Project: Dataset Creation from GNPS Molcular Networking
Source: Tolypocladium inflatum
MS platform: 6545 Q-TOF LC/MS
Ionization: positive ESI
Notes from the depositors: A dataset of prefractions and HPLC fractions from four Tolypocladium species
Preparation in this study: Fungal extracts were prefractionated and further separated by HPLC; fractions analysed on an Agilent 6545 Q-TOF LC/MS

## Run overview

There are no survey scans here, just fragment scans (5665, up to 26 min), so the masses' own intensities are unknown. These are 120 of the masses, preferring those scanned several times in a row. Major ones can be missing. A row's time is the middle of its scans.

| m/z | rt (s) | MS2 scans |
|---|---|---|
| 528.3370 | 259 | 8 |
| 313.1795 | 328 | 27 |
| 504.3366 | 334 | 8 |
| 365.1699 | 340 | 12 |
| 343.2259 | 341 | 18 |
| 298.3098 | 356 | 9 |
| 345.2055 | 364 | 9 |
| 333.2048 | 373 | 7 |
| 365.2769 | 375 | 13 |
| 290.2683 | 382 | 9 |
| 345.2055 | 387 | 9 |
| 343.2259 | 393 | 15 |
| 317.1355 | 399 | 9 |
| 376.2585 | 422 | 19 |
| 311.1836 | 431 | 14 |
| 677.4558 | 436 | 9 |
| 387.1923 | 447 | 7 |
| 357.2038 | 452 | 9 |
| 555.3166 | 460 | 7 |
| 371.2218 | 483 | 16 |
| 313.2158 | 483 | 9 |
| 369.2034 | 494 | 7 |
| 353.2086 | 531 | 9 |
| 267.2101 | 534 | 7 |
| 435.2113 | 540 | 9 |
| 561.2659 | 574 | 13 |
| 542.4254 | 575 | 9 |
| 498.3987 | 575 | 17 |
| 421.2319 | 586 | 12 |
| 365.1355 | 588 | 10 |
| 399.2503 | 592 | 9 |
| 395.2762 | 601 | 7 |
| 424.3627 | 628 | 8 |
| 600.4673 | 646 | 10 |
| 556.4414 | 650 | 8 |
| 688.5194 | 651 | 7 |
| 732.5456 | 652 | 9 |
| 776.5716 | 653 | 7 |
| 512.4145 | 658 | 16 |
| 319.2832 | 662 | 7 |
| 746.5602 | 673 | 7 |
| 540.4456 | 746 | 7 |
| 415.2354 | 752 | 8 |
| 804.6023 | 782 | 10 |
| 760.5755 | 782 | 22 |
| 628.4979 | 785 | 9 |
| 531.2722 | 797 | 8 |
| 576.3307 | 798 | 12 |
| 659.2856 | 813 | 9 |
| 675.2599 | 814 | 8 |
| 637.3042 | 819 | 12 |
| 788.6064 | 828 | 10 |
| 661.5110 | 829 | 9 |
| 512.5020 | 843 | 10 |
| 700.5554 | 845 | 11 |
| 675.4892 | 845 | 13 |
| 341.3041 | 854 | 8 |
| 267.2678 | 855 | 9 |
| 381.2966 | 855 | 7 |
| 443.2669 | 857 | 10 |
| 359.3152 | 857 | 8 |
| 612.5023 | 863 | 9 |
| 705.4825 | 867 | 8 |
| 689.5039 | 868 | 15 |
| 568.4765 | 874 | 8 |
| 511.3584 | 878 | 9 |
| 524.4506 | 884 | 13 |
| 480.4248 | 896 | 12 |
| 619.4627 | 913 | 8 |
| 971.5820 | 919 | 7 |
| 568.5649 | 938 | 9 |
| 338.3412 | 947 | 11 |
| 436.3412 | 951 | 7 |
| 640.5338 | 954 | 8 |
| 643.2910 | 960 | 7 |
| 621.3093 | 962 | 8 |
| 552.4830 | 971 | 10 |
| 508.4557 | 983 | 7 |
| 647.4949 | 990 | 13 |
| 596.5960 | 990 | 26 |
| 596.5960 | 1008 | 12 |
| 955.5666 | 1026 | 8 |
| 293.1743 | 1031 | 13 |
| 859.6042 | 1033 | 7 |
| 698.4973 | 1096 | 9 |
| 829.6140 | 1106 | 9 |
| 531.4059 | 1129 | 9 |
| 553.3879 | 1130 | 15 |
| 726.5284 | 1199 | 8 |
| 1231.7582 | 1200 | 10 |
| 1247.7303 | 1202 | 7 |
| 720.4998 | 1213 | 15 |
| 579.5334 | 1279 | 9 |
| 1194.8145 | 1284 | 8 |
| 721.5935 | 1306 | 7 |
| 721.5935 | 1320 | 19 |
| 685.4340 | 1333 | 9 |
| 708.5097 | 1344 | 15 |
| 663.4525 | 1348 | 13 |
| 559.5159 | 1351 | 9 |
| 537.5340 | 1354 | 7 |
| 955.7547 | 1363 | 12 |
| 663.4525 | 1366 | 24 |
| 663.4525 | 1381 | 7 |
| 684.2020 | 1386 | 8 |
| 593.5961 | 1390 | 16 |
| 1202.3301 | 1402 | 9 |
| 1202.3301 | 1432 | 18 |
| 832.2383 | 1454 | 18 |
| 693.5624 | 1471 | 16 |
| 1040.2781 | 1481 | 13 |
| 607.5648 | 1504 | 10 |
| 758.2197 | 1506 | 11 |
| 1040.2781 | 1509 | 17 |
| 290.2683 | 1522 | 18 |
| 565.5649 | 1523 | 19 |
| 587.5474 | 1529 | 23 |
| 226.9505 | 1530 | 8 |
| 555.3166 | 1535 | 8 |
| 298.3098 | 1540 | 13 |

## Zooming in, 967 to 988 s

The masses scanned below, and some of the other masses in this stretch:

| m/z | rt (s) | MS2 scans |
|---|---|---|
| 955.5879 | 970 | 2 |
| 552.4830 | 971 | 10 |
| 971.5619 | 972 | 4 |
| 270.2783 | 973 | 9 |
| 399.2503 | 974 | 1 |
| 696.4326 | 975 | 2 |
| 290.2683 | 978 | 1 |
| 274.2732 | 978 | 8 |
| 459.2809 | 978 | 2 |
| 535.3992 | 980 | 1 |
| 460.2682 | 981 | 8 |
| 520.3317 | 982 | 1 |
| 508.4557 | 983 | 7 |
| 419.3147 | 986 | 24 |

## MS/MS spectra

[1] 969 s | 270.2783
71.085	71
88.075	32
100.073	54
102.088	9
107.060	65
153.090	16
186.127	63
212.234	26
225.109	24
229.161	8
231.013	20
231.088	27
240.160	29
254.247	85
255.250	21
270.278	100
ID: Ion formula probably C17H36NO+. Some main peaks are unassigned, so the spectrum may be mixed.

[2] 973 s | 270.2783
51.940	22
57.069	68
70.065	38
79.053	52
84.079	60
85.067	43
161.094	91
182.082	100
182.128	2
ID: Ion formula probably C17H36NO+. Some main peaks are unassigned, so the spectrum may be mixed.

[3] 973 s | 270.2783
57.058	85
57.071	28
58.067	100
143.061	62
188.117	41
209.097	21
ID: Composition C17H36NO+; not identified further. This scan alone may not settle the call. Some main peaks are unassigned, so the spectrum may be mixed.

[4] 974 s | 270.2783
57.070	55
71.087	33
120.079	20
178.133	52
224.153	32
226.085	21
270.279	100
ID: Ion formula probably C17H36NO+.

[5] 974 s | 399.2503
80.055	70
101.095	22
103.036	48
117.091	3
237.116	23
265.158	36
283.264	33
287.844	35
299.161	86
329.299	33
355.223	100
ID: [M+H]+ of C18H39O7P; best candidate, uncertain: Tri(butoxyethyl)phosphate, CCCCOCCOP(=O)(OCCOCCCC)OCCOCCCC. Confidence 0.64.
Peak formulas, by exact mass: m/z 101.095 C6H13O+; m/z 265.158 C12H26O4P+; m/z 299.161 C12H28O6P+; m/z 355.223 C16H36O6P+ (C2H4O lost)
Possible structures for C18H39O7P [M+H]+ (probability): Tri(butoxyethyl)phosphate, CCCCOCCOP(=O)(OCCOCCCC)OCCOCCCC (64%); not listed (36%)

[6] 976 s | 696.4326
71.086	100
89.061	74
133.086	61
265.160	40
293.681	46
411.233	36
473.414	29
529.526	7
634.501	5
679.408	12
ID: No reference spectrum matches. Formula: undetermined. Mass differences fit NH3 to 679.408. Fragments with one fitting formula: 71.086 C5H11+.

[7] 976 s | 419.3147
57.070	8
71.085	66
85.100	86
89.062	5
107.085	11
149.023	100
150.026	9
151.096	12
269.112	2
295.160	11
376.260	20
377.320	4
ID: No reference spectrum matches. Formula: undetermined. Fragments with one fitting formula: 107.085 C8H11+, 71.085 C5H11+, 57.070 C4H9+.

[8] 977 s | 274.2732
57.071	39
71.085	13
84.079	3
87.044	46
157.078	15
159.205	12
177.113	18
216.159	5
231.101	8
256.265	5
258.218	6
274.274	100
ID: Composition C16H36NO2+; not identified further.

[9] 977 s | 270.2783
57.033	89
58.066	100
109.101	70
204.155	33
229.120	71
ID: Composition C17H36NO+; not identified further. This scan alone may not settle the call. Confidence 0.95.
Peak formulas, by exact mass: m/z 57.033 C3H5O+; m/z 58.066 C3H8N+; m/z 109.101 C8H13+

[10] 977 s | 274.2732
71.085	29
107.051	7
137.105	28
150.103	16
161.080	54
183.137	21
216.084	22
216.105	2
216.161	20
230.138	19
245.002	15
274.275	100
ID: Composition C16H36NO2+; not identified further. This scan alone may not settle the call. Some main peaks are unassigned, so the spectrum may be mixed.

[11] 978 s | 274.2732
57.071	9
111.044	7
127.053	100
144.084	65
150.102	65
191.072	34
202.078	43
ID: Ion formula probably C16H36NO2+. Some main peaks are unassigned, so the spectrum may be mixed.

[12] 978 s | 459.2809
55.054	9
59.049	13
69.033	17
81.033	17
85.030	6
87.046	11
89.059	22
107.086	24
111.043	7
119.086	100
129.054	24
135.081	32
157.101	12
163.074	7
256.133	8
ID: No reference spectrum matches. Formula: undetermined. Fragments with one fitting formula: 157.101 C12H13+, 135.081 C9H11O+, 119.086 C9H11+, 89.059 C4H9O2+, 59.049 C3H7O+, 55.054 C4H7+.

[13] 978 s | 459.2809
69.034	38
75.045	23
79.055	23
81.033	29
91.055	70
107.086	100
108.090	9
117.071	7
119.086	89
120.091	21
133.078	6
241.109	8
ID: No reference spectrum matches. Formula: undetermined. Fragments with one fitting formula: 119.086 C9H11+, 107.086 C8H11+, 79.055 C6H7+, 75.045 C3H7O2+, 69.034 C4H5O+.

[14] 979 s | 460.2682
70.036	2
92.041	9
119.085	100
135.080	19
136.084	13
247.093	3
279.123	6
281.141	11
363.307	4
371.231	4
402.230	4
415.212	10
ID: Composition C26H38NO6+; not identified further. This scan alone may not settle the call. Confidence 0.91.
Peak formulas, by exact mass: m/z 119.085 C9H11+; m/z 135.080 C9H11O+; m/z 279.123 C15H19O5+; m/z 281.141 C18H19NO2+•; m/z 415.212 C24H31O6+ (C2H7N lost)

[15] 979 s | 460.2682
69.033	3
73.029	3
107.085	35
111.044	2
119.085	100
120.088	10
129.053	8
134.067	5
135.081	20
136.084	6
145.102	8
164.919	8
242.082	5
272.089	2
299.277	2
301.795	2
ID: Composition C26H38NO6+; not identified further. This scan alone may not settle the call. Confidence 0.91.
Peak formulas, by exact mass: m/z 107.085 C8H11+; m/z 119.085 C9H11+; m/z 135.081 C9H11O+; m/z 242.082 C14H12NO3+

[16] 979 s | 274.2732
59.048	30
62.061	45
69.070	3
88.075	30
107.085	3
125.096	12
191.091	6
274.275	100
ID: Composition C16H36NO2+; not identified further. Confidence 0.95.
Peak formulas, by exact mass: m/z 59.048 C3H7O+; m/z 62.061 C2H8NO+; m/z 69.070 C5H9+; m/z 88.075 C4H10NO+; m/z 107.085 C8H11+; m/z 125.096 C8H13O+; m/z 274.275 C16H36NO2+ (precursor)

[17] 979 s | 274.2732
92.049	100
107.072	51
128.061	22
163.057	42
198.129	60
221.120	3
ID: Ion formula probably C16H36NO2+.

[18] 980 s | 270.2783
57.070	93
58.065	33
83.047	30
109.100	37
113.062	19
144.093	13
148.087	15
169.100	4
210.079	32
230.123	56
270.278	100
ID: Ion formula probably C17H36NO+.

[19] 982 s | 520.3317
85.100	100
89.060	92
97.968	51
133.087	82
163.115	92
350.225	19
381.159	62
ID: Ion formula probably C22H50NO12+.

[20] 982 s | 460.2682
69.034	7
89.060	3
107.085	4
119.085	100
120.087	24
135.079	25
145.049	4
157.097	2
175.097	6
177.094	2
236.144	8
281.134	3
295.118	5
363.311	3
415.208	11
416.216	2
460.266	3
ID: Composition C26H38NO6+; not identified further. This scan alone may not settle the call. Confidence 0.91.
Peak formulas, by exact mass: m/z 69.034 C4H5O+; m/z 119.085 C9H11+; m/z 135.079 C9H11O+; m/z 145.049 C6H9O4+; m/z 175.097 C8H15O4+; m/z 236.144 C17H18N+; m/z 295.118 C15H19O6+; m/z 415.208 C24H31O6+ (C2H7N lost); m/z 460.266 C26H38NO6+ (precursor)

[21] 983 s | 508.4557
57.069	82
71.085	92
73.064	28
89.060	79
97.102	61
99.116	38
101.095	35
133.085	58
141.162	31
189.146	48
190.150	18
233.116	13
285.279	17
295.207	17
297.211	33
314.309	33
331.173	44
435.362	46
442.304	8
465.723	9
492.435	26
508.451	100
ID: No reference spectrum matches. Formula: undetermined. Fragments with one fitting formula: 99.116 C7H15+, 97.102 C7H13+, 89.060 C4H9O2+, 71.085 C5H11+, 57.069 C4H9+.

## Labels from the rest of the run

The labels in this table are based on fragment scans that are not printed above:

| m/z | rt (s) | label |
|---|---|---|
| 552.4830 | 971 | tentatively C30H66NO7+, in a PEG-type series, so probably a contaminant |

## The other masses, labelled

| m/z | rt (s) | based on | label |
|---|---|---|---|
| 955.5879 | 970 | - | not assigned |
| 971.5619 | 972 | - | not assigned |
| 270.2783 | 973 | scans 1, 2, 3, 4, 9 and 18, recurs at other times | tentatively C17H36NO+ (the spectrum may be mixed) (perhaps background, or a peak's tail) |
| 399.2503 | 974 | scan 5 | tentatively Tri(butoxyethyl)phosphate, C18H39O7P [M+H]+, usually a lab contaminant |
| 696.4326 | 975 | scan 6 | not assigned |
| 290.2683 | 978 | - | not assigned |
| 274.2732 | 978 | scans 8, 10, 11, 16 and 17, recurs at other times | probably C16H36NO2+ (perhaps background, or a peak's tail) |
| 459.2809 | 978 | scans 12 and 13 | not assigned |
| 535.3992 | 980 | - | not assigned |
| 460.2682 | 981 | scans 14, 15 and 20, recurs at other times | probably C26H38NO6+ (perhaps background, or a peak's tail) |
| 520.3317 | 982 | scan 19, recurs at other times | tentatively C22H50NO12+ (perhaps background, or a peak's tail) |
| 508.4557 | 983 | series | likely an ethoxylated polymer, one of a series with steps of C2H4O |
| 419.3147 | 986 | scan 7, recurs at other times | not assigned (perhaps background, or a peak's tail) |